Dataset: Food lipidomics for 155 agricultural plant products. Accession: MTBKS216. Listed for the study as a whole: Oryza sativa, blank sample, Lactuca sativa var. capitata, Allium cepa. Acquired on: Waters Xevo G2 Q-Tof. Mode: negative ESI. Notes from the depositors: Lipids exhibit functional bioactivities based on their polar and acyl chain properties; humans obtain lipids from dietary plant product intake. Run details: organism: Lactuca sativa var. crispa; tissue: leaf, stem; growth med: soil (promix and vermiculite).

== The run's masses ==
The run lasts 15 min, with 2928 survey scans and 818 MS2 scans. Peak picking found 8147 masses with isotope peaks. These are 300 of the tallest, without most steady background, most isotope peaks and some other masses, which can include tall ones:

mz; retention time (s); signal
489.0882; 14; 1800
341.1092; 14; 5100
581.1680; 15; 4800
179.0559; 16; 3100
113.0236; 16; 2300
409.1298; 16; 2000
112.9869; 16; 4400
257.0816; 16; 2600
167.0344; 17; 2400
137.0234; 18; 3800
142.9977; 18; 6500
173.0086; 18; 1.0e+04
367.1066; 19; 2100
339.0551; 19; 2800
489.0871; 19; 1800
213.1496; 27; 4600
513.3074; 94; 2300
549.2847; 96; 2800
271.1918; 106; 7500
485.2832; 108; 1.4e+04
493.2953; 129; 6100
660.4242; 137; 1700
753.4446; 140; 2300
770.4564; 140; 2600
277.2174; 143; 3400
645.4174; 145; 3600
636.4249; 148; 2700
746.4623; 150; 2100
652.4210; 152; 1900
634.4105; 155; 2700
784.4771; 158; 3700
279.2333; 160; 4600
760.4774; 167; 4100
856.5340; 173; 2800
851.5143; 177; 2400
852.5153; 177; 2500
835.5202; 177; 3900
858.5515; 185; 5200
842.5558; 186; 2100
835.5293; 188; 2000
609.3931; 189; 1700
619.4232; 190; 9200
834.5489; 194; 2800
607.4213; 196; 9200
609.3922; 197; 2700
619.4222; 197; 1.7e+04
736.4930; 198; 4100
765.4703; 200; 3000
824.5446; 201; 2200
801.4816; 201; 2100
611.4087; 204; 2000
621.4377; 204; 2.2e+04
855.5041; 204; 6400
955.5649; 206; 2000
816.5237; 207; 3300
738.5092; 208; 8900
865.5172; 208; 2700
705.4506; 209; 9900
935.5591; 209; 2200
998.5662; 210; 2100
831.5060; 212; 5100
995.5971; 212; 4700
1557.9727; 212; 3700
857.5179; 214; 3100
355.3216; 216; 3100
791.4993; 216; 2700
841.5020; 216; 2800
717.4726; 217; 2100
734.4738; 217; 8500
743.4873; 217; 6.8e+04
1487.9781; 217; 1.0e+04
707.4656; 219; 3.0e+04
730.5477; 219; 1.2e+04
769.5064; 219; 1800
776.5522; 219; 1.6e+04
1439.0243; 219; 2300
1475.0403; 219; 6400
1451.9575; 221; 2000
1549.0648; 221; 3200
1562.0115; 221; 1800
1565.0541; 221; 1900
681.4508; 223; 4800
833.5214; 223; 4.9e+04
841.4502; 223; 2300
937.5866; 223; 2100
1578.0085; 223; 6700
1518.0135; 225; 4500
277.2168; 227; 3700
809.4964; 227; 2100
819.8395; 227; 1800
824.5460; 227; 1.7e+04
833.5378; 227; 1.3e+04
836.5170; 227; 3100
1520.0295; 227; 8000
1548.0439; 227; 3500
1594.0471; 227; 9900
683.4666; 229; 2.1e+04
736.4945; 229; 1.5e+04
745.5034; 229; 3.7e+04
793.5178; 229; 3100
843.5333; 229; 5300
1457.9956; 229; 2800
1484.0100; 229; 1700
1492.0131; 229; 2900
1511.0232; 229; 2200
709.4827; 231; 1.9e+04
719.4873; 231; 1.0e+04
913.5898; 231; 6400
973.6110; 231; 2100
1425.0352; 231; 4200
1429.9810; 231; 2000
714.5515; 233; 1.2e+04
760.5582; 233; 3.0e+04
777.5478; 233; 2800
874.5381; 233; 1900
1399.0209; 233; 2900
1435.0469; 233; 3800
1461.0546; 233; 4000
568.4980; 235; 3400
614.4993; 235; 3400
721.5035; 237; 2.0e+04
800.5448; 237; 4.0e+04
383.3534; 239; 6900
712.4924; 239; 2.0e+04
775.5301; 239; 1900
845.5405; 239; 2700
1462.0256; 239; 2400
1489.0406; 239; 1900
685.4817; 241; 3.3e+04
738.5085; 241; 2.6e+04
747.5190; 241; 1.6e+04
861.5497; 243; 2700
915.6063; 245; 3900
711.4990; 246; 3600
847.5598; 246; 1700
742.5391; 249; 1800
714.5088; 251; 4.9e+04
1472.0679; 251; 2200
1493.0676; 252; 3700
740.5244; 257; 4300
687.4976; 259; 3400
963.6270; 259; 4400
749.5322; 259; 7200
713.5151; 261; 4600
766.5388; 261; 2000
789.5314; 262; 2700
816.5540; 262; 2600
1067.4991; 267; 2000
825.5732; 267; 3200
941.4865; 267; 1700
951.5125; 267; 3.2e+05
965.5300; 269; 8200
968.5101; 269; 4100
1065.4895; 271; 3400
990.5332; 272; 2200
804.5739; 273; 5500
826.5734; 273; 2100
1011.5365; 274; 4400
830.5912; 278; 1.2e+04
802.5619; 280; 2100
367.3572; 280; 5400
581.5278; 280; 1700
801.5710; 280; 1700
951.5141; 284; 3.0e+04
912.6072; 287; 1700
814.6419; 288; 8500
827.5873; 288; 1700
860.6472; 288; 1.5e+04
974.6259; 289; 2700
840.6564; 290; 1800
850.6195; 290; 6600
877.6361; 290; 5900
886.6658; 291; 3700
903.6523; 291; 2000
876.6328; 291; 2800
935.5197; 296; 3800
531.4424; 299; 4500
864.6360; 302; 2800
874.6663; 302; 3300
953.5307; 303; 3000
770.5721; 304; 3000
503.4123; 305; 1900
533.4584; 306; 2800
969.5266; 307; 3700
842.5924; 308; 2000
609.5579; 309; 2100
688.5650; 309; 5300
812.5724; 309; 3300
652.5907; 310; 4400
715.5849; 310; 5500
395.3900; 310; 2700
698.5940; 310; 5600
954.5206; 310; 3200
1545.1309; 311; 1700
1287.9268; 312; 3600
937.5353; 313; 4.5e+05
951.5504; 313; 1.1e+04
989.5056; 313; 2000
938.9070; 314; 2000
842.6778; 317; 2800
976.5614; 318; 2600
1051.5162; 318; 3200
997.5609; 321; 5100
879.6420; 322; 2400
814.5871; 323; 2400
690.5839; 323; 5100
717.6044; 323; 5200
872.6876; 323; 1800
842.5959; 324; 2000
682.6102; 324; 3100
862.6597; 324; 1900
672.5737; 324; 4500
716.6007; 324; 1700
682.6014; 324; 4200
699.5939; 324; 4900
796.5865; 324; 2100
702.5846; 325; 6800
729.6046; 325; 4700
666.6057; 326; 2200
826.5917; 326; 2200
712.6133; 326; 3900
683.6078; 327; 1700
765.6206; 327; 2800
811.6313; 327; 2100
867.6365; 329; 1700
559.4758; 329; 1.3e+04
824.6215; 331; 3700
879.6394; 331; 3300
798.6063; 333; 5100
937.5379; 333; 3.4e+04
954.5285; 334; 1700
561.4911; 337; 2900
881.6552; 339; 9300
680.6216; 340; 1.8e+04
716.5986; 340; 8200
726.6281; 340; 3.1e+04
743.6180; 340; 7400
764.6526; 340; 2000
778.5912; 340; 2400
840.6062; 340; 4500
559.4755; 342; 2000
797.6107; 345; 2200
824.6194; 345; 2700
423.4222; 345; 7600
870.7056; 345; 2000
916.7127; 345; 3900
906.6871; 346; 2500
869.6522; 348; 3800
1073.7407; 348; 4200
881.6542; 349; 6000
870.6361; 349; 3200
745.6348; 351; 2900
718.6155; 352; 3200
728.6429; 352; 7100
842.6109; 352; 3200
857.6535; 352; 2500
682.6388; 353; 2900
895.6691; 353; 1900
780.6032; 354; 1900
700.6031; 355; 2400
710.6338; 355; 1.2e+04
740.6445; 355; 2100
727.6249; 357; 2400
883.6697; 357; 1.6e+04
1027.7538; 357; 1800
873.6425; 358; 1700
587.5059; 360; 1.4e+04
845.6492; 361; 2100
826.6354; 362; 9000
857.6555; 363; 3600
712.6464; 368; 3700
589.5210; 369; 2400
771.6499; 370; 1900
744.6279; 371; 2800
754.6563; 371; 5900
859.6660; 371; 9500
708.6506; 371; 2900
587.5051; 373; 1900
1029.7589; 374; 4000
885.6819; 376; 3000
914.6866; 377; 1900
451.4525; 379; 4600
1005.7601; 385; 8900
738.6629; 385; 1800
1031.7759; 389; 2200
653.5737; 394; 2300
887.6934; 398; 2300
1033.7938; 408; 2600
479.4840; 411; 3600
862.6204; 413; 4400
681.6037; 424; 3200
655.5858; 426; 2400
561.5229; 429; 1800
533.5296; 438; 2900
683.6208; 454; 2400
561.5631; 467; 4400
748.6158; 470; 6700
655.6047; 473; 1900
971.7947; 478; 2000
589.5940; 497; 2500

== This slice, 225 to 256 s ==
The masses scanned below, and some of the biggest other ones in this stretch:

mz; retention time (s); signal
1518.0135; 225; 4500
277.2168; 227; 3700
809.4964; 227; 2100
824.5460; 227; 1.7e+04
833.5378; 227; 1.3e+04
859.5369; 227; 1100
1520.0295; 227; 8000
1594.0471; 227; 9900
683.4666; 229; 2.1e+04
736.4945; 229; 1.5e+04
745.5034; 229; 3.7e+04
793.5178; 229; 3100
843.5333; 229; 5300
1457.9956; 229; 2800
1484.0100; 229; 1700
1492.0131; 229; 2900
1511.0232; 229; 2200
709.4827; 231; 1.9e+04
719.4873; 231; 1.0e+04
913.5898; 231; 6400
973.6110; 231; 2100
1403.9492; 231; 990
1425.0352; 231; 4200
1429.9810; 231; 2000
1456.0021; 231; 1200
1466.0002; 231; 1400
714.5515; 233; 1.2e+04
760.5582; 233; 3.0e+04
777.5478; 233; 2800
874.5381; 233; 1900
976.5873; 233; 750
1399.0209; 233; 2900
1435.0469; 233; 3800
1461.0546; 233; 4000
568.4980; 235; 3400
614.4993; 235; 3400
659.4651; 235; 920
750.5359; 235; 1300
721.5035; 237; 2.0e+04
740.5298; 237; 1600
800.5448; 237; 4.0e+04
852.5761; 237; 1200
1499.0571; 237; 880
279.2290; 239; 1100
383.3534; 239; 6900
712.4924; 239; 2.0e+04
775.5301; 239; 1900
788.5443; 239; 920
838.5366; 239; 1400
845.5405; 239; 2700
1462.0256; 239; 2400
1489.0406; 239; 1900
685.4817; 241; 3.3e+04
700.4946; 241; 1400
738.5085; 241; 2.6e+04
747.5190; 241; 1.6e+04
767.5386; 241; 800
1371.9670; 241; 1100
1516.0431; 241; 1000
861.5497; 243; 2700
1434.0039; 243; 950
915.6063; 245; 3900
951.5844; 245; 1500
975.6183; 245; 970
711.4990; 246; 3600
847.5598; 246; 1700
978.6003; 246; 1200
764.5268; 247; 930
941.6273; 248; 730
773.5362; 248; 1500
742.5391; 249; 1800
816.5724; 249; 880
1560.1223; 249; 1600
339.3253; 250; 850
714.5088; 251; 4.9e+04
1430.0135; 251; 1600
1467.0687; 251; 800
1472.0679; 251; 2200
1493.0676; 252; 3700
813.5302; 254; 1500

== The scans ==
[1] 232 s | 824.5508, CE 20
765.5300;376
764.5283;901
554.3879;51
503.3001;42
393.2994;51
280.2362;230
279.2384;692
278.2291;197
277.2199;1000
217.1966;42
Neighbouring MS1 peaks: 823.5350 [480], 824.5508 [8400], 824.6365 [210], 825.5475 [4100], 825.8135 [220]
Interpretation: Composition C45H79NO10P-; not identified further.

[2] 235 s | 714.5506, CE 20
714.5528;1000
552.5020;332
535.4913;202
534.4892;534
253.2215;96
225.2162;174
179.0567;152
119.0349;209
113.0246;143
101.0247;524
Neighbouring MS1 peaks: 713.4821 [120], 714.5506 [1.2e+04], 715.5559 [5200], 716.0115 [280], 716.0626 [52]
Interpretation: Ion C40H76NO9-, likely [M-H]- of C40H77NO9; structure open. Estimated probability 0.93.
Fragment ions: 101.0247 C4H5O3-; 113.0246 C5H5O3-; 119.0349 C4H7O4-; 179.0567 C6H11O6-; 534.4892 C34H64NO3-; 552.5020 C34H66NO4-; 714.5528 C40H76NO9- (precursor)

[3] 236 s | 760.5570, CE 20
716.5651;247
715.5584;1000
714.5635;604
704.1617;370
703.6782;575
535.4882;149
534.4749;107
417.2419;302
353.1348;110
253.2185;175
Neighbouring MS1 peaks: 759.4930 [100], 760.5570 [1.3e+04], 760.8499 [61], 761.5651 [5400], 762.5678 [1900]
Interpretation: Appears at about the same time as scan 2, and the two masses fit one molecule, C40H77NO9, as [M-H]- there and [M+HCOO]- here. That would make the ion C41H78NO11-.
Fragment ions: 253.2185 C16H29O2-; 417.2419 C28H33O3-; 534.4749 C30H64NO6-; 535.4882 C38H63O-; 716.5651 C40H78NO9-

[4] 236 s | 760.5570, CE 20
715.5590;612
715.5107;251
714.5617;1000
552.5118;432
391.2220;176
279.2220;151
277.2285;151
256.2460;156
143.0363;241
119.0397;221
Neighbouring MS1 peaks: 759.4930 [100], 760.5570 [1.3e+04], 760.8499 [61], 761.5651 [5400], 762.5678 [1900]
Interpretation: Comes out with scan 2, and the two masses fit one molecule, C40H77NO9, as [M-H]- there and [M+HCOO]- here. That would make the ion C41H78NO11-.

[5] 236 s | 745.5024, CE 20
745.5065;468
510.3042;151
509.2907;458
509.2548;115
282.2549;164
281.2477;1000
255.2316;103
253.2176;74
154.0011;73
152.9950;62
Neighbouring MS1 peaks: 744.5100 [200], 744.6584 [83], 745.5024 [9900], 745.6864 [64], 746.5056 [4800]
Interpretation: Lipid: PG 16:1_18:1 (C40H75O10P, [M-H]-).
Fragment ions: 152.9950 C3H6O5P-; 253.2176 C16H29O2-; 255.2316 C16H31O2-; 281.2477 C18H33O2-; 509.2548 C23H42O10P-; 509.2907 C24H46O9P-; 745.5065 C40H74O10P- (precursor)

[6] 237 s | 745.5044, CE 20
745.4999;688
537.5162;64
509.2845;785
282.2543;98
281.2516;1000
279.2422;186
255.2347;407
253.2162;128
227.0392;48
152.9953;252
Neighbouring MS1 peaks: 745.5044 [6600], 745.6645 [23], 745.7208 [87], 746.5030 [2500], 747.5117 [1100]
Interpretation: phosphatidylglycerol (or its isomer BMP); PG 16:1_18:1; C40H75O10P; [M-H]-.
Fragment ions: 152.9953 C3H6O5P-; 253.2162 C16H29O2-; 255.2347 C16H31O2-; 509.2845 C24H46O9P-; 745.4999 C40H74O10P- (precursor)

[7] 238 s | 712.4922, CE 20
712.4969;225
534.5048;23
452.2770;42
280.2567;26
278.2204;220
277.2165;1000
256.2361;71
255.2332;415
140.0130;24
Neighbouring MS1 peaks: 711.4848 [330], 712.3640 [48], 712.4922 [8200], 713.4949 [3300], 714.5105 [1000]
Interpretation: Level 3: PE 16:0_18:3 | C39H72NO8P | [M-H]-.
Fragment ions: 255.2332 C16H31O2-; 277.2165 C18H29O2-; 452.2770 C21H43NO7P-; 712.4969 C39H71NO8P- (precursor)

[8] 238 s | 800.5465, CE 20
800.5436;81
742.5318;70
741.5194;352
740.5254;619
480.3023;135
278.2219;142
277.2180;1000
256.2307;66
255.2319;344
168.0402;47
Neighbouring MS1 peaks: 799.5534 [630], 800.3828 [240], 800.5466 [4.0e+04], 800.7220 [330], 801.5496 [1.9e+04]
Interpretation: PC 16:0_18:3, C42H78NO8P, [M+HCOO]-; phosphatidylcholine by its class-specific fragments.
Fragment ions: 255.2319 C16H31O2-; 277.2180 C18H29O2-; 740.5254 C41H75NO8P-; 800.5436 C43H79NO10P- (precursor)

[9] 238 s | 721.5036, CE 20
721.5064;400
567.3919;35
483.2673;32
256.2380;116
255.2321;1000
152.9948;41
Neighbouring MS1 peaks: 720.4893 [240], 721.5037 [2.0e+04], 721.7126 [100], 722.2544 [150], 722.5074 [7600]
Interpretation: Fragments are those of a phosphatidylglycerol (or its isomer BMP). Mass fits PG 16:0_16:0, C38H75O10P, as [M-H]-.
Fragment ions: 152.9948 C3H6O5P-; 255.2321 C16H31O2-; 721.5064 C38H74O10P- (precursor)

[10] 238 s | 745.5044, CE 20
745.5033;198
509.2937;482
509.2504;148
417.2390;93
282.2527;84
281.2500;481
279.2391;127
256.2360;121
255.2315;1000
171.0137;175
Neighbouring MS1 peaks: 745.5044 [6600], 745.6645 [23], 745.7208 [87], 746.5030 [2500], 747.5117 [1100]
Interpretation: Ion C40H74O10P-, likely [M-H]- of C40H75O10P; structure open. Estimated probability 0.94. Class: Glycerophospholipids.
Fragment ions: 255.2315 C16H31O2-; 281.2500 C18H33O2-; 417.2390 C21H38O6P-; 509.2504 C23H42O10P-; 745.5033 C40H74O10P- (precursor)

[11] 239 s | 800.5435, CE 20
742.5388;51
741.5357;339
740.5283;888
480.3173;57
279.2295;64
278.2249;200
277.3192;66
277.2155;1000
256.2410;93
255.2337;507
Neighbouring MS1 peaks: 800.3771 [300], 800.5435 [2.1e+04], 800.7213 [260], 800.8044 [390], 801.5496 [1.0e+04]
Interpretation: Level 3: PC 16:0_18:3 | C42H78NO8P | [M+HCOO]-.
Fragment ions: 255.2337 C16H31O2-; 277.2155 C18H29O2-

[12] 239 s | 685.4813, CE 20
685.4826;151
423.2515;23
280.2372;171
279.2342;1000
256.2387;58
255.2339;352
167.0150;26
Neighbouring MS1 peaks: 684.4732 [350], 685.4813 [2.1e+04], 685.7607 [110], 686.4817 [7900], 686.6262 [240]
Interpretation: Ion C38H70O8P-, likely [M-H]- of C38H71O8P; structure open. Estimated probability 1.00. Class: Glycerophospholipids.
Fragment ions: 255.2339 C16H31O2-; 279.2342 C18H31O2-; 685.4826 C38H70O8P- (precursor)
Possible structures for C38H71O8P [M-H]- (probability): CCCCCC=CCC=CCCCCCCCC(=O)OCC(COP(=O)(O)OC)OC(=O)CCCCCCCCCCCCCCC (in silico): 0.13; CCCCCCC=CCCCCCCCC(=O)OCC(COP(=O)(O)OC)OC(=O)CCCCCCCC=CCCCCCCCC: 0.11; CCCCCCCC=CCCCCCCCC(=O)OCC(COP(=O)(O)OC)OC(=O)CCCCCCCC=CCCCCCCC: 0.04; none of these: 0.72

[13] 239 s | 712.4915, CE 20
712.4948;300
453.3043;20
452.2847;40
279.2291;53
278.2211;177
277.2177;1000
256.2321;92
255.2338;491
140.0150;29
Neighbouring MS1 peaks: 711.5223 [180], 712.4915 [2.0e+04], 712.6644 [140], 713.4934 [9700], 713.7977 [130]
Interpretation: Ion C39H71NO8P-, likely [M-H]- of C39H72NO8P; structure open. Estimated probability 1.00. Class: Glycerophospholipids.
Fragment ions: 255.2338 C16H31O2-; 277.2177 C18H29O2-; 712.4948 C39H71NO8P- (precursor)

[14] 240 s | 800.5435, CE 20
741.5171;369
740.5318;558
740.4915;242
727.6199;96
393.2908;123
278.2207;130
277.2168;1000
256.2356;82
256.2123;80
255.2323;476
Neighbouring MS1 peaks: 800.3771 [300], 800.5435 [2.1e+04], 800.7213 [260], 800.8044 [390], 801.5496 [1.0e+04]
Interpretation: Ion C43H79NO10P-, likely [M+HCOO]- of C42H78NO8P; structure open. Estimated probability 0.97.
Fragment ions: 255.2323 C16H31O2-; 277.2168 C18H29O2-; 740.4915 C40H71NO9P-

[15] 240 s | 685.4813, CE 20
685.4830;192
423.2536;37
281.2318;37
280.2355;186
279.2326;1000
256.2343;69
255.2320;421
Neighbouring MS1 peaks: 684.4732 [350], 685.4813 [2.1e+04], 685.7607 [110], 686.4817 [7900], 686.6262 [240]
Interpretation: Ion C38H70O8P-, likely [M-H]- of C38H71O8P; structure open. Estimated probability 1.00. Class: Glycerophospholipids.
Fragment ions: 255.2320 C16H31O2-; 279.2326 C18H31O2-; 685.4830 C38H70O8P- (precursor)
Possible structures for C38H71O8P [M-H]- (probability): CCCCCC=CCC=CCCCCCCCC(=O)OCC(COP(=O)(O)OC)OC(=O)CCCCCCCCCCCCCCC (in silico): 0.13; CCCCCCC=CCCCCCCCC(=O)OCC(COP(=O)(O)OC)OC(=O)CCCCCCCC=CCCCCCCCC: 0.11; CCCCCCCC=CCCCCCCCC(=O)OCC(COP(=O)(O)OC)OC(=O)CCCCCCCC=CCCCCCCC: 0.04; none of these: 0.72

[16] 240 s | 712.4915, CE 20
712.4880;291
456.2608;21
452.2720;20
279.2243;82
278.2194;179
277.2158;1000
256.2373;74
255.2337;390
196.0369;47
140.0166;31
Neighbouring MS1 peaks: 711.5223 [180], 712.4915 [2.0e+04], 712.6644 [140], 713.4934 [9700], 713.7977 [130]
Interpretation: Level 3: PE 16:0_18:3 | C39H72NO8P | [M-H]-. Chain lengths come from the fragments; sn-positions and double-bond positions are open.
Fragment ions: 196.0369 C5H11NO5P-; 255.2337 C16H31O2-; 277.2158 C18H29O2-; 712.4880 C39H71NO8P- (precursor)

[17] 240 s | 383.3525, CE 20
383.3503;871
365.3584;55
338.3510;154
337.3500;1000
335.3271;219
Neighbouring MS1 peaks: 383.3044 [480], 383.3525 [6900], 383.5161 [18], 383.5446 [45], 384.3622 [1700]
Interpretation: Tentatively the lipid FA 24:0;O (C24H48O3, [M-H]-). A better scan would help confirm this. Estimated probability 0.58.
Fragment ions: 337.3500 C23H45O-; 383.3503 C24H47O3- (precursor)

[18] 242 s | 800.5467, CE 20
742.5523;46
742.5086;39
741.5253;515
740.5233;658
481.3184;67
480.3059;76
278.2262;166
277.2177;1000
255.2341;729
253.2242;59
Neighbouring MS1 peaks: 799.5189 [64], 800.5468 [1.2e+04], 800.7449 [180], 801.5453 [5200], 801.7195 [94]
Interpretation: [M+HCOO]- of PC 16:0_18:3, C42H78NO8P (rule-based lipid annotation).
Fragment ions: 255.2341 C16H31O2-; 277.2177 C18H29O2-; 480.3059 C23H47NO7P-; 481.3184 C27H45O7-; 740.5233 C41H75NO8P-

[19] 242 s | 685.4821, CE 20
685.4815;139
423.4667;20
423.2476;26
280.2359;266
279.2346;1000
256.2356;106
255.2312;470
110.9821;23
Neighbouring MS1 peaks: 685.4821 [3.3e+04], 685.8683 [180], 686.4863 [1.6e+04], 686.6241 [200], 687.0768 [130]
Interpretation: Ion C38H70O8P-, likely [M-H]- of C38H71O8P; structure open. Estimated probability 0.99.
Fragment ions: 255.2312 C16H31O2-; 279.2346 C18H31O2-; 685.4815 C38H70O8P- (precursor)
Possible structures for C38H71O8P [M-H]- (probability): CCCCCC=CCC=CCCCCCCCC(=O)OCC(COP(=O)(O)OC)OC(=O)CCCCCCCCCCCCCCC (in silico): 0.13; CCCCCCC=CCCCCCCCC(=O)OCC(COP(=O)(O)OC)OC(=O)CCCCCCCC=CCCCCCCCC: 0.11; CCCCCCCC=CCCCCCCCC(=O)OCC(COP(=O)(O)OC)OC(=O)CCCCCCCC=CCCCCCCC: 0.04; none of these: 0.72

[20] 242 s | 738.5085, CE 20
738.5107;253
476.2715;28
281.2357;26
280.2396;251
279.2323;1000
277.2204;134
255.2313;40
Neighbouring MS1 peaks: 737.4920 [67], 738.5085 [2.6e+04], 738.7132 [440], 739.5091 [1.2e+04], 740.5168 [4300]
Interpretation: Ion C41H73NO8P-, likely [M-H]- of C41H74NO8P; structure open. Estimated probability 1.00.
Fragment ions: 279.2323 C18H31O2-; 738.5107 C41H73NO8P- (precursor)

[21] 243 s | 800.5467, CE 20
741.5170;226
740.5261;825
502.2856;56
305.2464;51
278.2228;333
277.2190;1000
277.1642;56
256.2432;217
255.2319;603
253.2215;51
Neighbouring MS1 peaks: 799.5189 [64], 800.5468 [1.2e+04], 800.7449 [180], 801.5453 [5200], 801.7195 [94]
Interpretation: The fragments point to phosphatidylcholine: PC 16:0_18:3, C42H78NO8P, [M+HCOO]-. Double-bond positions are not determined.
Fragment ions: 255.2319 C16H31O2-; 277.1642 C13H25O6-; 277.2190 C18H29O2-; 305.2464 C20H33O2-; 740.5261 C41H75NO8P-

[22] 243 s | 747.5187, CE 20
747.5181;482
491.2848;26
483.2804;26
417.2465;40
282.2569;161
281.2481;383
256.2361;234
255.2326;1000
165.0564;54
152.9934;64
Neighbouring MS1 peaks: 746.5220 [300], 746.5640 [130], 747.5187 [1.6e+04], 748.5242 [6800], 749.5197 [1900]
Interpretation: Tentative composition C40H76O10P-.
Fragment ions: 165.0564 C9H9O3-; 255.2326 C16H31O2-; 281.2481 C18H33O2-; 747.5181 C40H76O10P- (precursor)

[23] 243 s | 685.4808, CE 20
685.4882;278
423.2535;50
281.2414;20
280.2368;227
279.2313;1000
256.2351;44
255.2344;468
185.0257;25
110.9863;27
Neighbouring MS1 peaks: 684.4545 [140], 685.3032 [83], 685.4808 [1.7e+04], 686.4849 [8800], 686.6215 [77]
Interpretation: Ion C38H70O8P-, likely [M-H]- of C38H71O8P; structure open. Estimated probability 1.00. Class: Glycerophospholipids.
Fragment ions: 255.2344 C16H31O2-; 279.2313 C18H31O2-; 423.2535 C20H40O7P-; 685.4882 C38H70O8P- (precursor)
Possible structures for C38H71O8P [M-H]- (probability): CCCCCC=CCC=CCCCCCCCC(=O)OCC(COP(=O)(O)OC)OC(=O)CCCCCCCCCCCCCCC (in silico): 0.13; CCCCCCC=CCCCCCCCC(=O)OCC(COP(=O)(O)OC)OC(=O)CCCCCCCC=CCCCCCCCC: 0.11; CCCCCCCC=CCCCCCCCC(=O)OCC(COP(=O)(O)OC)OC(=O)CCCCCCCC=CCCCCCCC: 0.04; none of these: 0.72

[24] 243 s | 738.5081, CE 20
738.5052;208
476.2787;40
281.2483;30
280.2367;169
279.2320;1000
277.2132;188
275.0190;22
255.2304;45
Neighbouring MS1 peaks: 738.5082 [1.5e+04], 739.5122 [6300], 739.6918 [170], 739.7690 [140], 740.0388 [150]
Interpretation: Level 3: PE 18:2_18:2 | C41H74NO8P | [M-H]-.
Fragment ions: 279.2320 C18H31O2-; 476.2787 C23H43NO7P-; 738.5052 C41H73NO8P- (precursor)

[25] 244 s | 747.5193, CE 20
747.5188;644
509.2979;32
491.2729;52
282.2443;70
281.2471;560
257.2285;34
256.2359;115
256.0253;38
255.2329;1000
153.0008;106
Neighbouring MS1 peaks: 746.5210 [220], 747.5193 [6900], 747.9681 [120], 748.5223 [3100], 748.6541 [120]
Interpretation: Ion C40H76O10P-, likely [M-H]- of C40H77O10P; structure open. Estimated probability 0.88. Class: Glycerophospholipids. A better scan would help confirm this.
Fragment ions: 255.2329 C16H31O2-; 281.2471 C18H33O2-; 747.5188 C40H76O10P- (precursor)

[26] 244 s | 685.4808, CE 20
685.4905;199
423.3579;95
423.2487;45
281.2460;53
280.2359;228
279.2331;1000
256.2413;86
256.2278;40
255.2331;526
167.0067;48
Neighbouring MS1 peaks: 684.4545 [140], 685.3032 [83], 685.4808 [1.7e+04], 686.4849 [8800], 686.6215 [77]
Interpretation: Ion C38H70O8P-, likely [M-H]- of C38H71O8P; structure open. Estimated probability 0.99. Class: Glycerophospholipids.
Fragment ions: 255.2331 C16H31O2-; 279.2331 C18H31O2-; 281.2460 C18H33O2-; 423.2487 C20H40O7P-; 423.3579 C23H52O4P-
Possible structures for C38H71O8P [M-H]- (probability): CCCCCC=CCC=CCCCCCCCC(=O)OCC(COP(=O)(O)OC)OC(=O)CCCCCCCCCCCCCCC (in silico): 0.13; CCCCCCC=CCCCCCCCC(=O)OCC(COP(=O)(O)OC)OC(=O)CCCCCCCC=CCCCCCCCC: 0.11; CCCCCCCC=CCCCCCCCC(=O)OCC(COP(=O)(O)OC)OC(=O)CCCCCCCC=CCCCCCCC: 0.04; none of these: 0.72

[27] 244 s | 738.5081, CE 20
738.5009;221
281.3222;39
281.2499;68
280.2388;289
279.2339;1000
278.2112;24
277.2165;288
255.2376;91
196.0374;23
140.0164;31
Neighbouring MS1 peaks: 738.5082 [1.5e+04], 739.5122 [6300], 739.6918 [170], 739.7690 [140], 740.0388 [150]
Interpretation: [M-H]- of PE 18:2_18:2, C41H74NO8P (rule-based lipid annotation). Chain lengths come from the fragments; sn-positions and double-bond positions are open.
Fragment ions: 277.2165 C18H29O2-; 279.2339 C18H31O2-; 281.2499 C18H33O2-; 738.5009 C41H73NO8P- (precursor)

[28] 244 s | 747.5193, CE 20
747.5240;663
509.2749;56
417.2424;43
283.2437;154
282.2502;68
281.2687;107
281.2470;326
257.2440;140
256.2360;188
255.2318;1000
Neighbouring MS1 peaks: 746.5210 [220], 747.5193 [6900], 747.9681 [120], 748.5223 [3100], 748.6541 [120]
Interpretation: Ion C40H76O10P-, likely [M-H]- of C40H77O10P; structure open. Estimated probability 0.91.
Fragment ions: 255.2318 C16H31O2-; 281.2470 C18H33O2-; 283.2437 C21H31-; 417.2424 C21H38O6P-; 747.5240 C40H76O10P- (precursor)

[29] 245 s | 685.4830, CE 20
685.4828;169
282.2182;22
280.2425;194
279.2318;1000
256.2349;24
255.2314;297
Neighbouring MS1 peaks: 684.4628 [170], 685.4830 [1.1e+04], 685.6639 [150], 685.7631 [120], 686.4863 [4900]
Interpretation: Ion C38H70O8P-, likely [M-H]- of C38H71O8P; structure open. Estimated probability 0.99.
Fragment ions: 255.2314 C16H31O2-; 279.2318 C18H31O2-; 685.4828 C38H70O8P- (precursor)
Possible structures for C38H71O8P [M-H]- (probability): CCCCCC=CCC=CCCCCCCCC(=O)OCC(COP(=O)(O)OC)OC(=O)CCCCCCCCCCCCCCC (in silico): 0.13; CCCCCCC=CCCCCCCCC(=O)OCC(COP(=O)(O)OC)OC(=O)CCCCCCCC=CCCCCCCCC: 0.11; CCCCCCCC=CCCCCCCCC(=O)OCC(COP(=O)(O)OC)OC(=O)CCCCCCCC=CCCCCCCC: 0.04; none of these: 0.72

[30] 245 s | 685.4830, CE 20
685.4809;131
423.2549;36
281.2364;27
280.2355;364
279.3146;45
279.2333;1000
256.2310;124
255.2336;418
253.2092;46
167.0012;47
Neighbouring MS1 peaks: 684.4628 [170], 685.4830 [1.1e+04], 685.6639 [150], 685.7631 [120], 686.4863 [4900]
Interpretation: Ion C38H70O8P-, likely [M-H]- of C38H71O8P; structure open. Estimated probability 0.98. Class: Glycerophospholipids.
Fragment ions: 255.2336 C16H31O2-; 279.2333 C18H31O2-; 685.4809 C38H70O8P- (precursor)
Possible structures for C38H71O8P [M-H]- (probability): CCCCCC=CCC=CCCCCCCCC(=O)OCC(COP(=O)(O)OC)OC(=O)CCCCCCCCCCCCCCC (in silico): 0.13; CCCCCCC=CCCCCCCCC(=O)OCC(COP(=O)(O)OC)OC(=O)CCCCCCCC=CCCCCCCCC: 0.11; CCCCCCCC=CCCCCCCCC(=O)OCC(COP(=O)(O)OC)OC(=O)CCCCCCCC=CCCCCCCC: 0.04; none of these: 0.72

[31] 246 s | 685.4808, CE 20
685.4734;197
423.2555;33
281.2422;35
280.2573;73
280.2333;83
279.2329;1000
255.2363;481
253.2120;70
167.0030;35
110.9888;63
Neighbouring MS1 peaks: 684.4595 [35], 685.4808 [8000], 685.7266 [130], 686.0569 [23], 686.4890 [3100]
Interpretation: Ion C38H70O8P-, likely [M-H]- of C38H71O8P; structure open. Estimated probability 0.92. Class: Glycerophospholipids. A better scan would help confirm this.
Fragment ions: 279.2329 C18H31O2-; 685.4734 C38H70O8P- (precursor)

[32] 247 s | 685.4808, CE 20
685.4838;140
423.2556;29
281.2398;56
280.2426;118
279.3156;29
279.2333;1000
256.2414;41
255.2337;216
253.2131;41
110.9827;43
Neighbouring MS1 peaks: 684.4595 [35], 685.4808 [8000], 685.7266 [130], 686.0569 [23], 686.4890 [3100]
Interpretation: Ion C38H70O8P-, likely [M-H]- of C38H71O8P; structure open. Estimated probability 0.98.
Fragment ions: 255.2337 C16H31O2-; 279.2333 C18H31O2-; 685.4838 C38H70O8P- (precursor)
Possible structures for C38H71O8P [M-H]- (probability): CCCCCC=CCC=CCCCCCCCC(=O)OCC(COP(=O)(O)OC)OC(=O)CCCCCCCCCCCCCCC (in silico): 0.13; CCCCCCC=CCCCCCCCC(=O)OCC(COP(=O)(O)OC)OC(=O)CCCCCCCC=CCCCCCCCC: 0.11; CCCCCCCC=CCCCCCCCC(=O)OCC(COP(=O)(O)OC)OC(=O)CCCCCCCC=CCCCCCCC: 0.04; none of these: 0.72

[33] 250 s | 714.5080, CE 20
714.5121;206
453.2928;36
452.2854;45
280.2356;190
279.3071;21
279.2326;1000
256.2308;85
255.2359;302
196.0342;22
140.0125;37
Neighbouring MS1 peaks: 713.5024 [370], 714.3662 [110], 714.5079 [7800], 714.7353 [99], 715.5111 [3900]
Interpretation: Ion C39H73NO8P-, likely [M-H]- of C39H74NO8P; structure open. Estimated probability 0.93. Class: Glycerophospholipids. A better scan would help confirm this.
Fragment ions: 279.2326 C18H31O2-; 714.5121 C39H73NO8P- (precursor)

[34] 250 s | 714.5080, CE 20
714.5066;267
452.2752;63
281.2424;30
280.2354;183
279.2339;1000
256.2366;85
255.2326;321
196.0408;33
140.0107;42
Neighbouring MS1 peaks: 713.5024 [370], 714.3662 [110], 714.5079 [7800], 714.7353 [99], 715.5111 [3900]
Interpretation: The fragments point to phosphatidylethanolamine: PE 16:0_18:2, C39H74NO8P, [M-H]-.
Fragment ions: 140.0107 C2H7NO4P-; 255.2326 C16H31O2-; 279.2339 C18H31O2-; 452.2752 C21H43NO7P-; 714.5066 C39H73NO8P- (precursor)

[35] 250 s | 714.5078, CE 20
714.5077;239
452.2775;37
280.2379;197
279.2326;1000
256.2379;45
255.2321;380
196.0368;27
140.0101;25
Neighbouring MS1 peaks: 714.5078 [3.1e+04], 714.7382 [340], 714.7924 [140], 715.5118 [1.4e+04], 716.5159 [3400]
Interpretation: The fragments point to phosphatidylethanolamine: PE 16:0_18:2, C39H74NO8P, [M-H]-.
Fragment ions: 255.2321 C16H31O2-; 279.2326 C18H31O2-; 714.5077 C39H73NO8P- (precursor)

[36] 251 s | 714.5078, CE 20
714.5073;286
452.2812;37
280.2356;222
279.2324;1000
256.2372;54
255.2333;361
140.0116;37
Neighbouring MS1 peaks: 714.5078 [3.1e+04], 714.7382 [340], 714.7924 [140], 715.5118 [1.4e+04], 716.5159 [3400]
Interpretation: phosphatidylethanolamine; PE 16:0_18:2; C39H74NO8P; [M-H]-. Chain lengths come from the fragments; sn-positions and double-bond positions are open.
Fragment ions: 255.2333 C16H31O2-; 279.2324 C18H31O2-; 714.5073 C39H73NO8P- (precursor)

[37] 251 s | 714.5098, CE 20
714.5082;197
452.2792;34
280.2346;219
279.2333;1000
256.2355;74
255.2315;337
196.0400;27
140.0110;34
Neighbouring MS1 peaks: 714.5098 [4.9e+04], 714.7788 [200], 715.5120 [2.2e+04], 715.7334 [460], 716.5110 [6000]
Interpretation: Fragments are those of a phosphatidylethanolamine. Mass fits PE 16:0_18:2, C39H74NO8P, as [M-H]-.
Fragment ions: 255.2315 C16H31O2-; 279.2333 C18H31O2-; 714.5082 C39H73NO8P- (precursor)

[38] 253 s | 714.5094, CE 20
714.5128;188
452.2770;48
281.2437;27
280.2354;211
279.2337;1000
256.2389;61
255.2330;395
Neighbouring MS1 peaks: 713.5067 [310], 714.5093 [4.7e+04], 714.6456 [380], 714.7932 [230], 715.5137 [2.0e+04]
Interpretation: phosphatidylethanolamine; PE 16:0_18:2; C39H74NO8P; [M-H]-.
Fragment ions: 255.2330 C16H31O2-; 279.2337 C18H31O2-; 452.2770 C21H43NO7P-; 714.5128 C39H73NO8P- (precursor)

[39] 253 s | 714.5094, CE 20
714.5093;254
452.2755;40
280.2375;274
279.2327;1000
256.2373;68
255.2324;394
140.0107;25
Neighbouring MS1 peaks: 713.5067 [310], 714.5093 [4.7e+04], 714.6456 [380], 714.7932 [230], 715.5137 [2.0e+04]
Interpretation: phosphatidylethanolamine; PE 16:0_18:2; C39H74NO8P; [M-H]-.
Fragment ions: 255.2324 C16H31O2-; 279.2327 C18H31O2-; 452.2755 C21H43NO7P-; 714.5093 C39H73NO8P- (precursor)

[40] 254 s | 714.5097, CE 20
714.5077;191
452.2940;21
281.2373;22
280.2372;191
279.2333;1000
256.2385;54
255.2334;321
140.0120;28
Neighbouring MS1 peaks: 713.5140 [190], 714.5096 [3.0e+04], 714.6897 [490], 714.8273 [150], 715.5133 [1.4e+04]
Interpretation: The fragments point to phosphatidylethanolamine: PE 16:0_18:2, C39H74NO8P, [M-H]-. Double-bond positions are not determined.
Fragment ions: 255.2334 C16H31O2-; 279.2333 C18H31O2-; 714.5077 C39H73NO8P- (precursor)

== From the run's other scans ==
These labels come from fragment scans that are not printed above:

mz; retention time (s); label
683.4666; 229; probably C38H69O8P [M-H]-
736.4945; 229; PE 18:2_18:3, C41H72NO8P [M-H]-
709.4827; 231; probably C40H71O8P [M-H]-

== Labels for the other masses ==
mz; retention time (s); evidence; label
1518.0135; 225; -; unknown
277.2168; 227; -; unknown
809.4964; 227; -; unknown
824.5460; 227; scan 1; probably C45H79NO10P-
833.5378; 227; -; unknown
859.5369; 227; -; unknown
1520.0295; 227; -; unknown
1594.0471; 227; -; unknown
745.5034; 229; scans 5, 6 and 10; PG 16:1_18:1 or its isomer BMP, C40H75O10P [M-H]-
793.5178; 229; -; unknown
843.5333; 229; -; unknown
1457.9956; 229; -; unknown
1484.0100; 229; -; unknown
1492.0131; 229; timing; probably [2M-H]- of the molecule that gives 745.5034 (PG 16:1_18:1 or its isomer BMP)
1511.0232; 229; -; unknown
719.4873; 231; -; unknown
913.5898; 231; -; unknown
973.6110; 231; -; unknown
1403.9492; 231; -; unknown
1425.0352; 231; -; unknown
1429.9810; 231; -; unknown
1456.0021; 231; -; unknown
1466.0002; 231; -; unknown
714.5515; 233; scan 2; probably C40H77NO9 [M-H]-
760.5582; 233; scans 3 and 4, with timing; probably [M+HCOO]- of the molecule that gives 714.5515 (C40H77NO9)
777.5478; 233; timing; probably [M+NO3]- of the molecule that gives 714.5515 (C40H77NO9)
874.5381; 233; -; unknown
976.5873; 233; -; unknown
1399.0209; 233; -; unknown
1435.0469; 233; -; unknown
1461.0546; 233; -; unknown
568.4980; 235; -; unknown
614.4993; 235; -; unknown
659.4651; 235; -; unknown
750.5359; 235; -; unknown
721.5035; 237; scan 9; PG 16:0_16:0 or its isomer BMP, C38H75O10P [M-H]-
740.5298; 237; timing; probably an in-source fragment of the molecule that gives 800.5448 (PC 16:0_18:3)
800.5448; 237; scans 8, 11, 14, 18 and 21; PC 16:0_18:3, C42H78NO8P [M+HCOO]-
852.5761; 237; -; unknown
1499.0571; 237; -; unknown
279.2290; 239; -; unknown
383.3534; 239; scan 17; tentatively FA 24:0;O, C24H48O3 [M-H]-
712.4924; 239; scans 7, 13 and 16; PE 16:0_18:3, C39H72NO8P [M-H]-
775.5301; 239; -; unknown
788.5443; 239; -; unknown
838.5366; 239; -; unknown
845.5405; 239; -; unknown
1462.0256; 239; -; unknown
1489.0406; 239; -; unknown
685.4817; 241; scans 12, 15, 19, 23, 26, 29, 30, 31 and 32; probably C38H71O8P [M-H]-
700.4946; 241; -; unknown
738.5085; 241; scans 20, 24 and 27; PE 18:2_18:2, C41H74NO8P [M-H]-
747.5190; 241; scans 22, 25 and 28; probably C40H77O10P [M-H]-
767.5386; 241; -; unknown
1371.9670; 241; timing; probably [2M-H]- of the molecule that gives 685.4817 (C38H71O8P)
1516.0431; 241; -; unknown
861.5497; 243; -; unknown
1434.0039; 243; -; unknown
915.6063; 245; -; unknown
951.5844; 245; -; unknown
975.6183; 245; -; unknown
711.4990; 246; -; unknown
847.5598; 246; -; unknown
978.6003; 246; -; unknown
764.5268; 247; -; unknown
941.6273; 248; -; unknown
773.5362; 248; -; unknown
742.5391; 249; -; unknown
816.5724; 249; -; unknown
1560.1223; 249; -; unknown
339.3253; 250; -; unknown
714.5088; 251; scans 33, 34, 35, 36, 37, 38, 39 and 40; PE 16:0_18:2, C39H74NO8P [M-H]-
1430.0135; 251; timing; probably [2M-H]- of the molecule that gives 714.5088 (PE 16:0_18:2)
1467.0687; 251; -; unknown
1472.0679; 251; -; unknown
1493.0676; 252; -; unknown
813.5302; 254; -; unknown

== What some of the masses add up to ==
- At 229 s, 2 masses probably come from one molecule, PG 16:1_18:1 or its isomer BMP (C40H75O10P): 745.5034 [M-H]- and 1492.0131 [2M-H]-.
- At 233 s, 3 masses probably come from one molecule, C40H77NO9: 714.5515 [M-H]-, 760.5582 [M+HCOO]- and 777.5478 [M+NO3]-.
- At 237 s, 2 masses probably come from one molecule, PC 16:0_18:3 (C42H78NO8P): 800.5448 [M+HCOO]- and 740.5298 fragment.
- At 241 s, 2 masses probably come from one molecule, C38H71O8P: 685.4817 [M-H]- and 1371.9670 [2M-H]-.
- At 251 s, 2 masses probably come from one molecule, PE 16:0_18:2 (C39H74NO8P): 714.5088 [M-H]- and 1430.0135 [2M-H]-.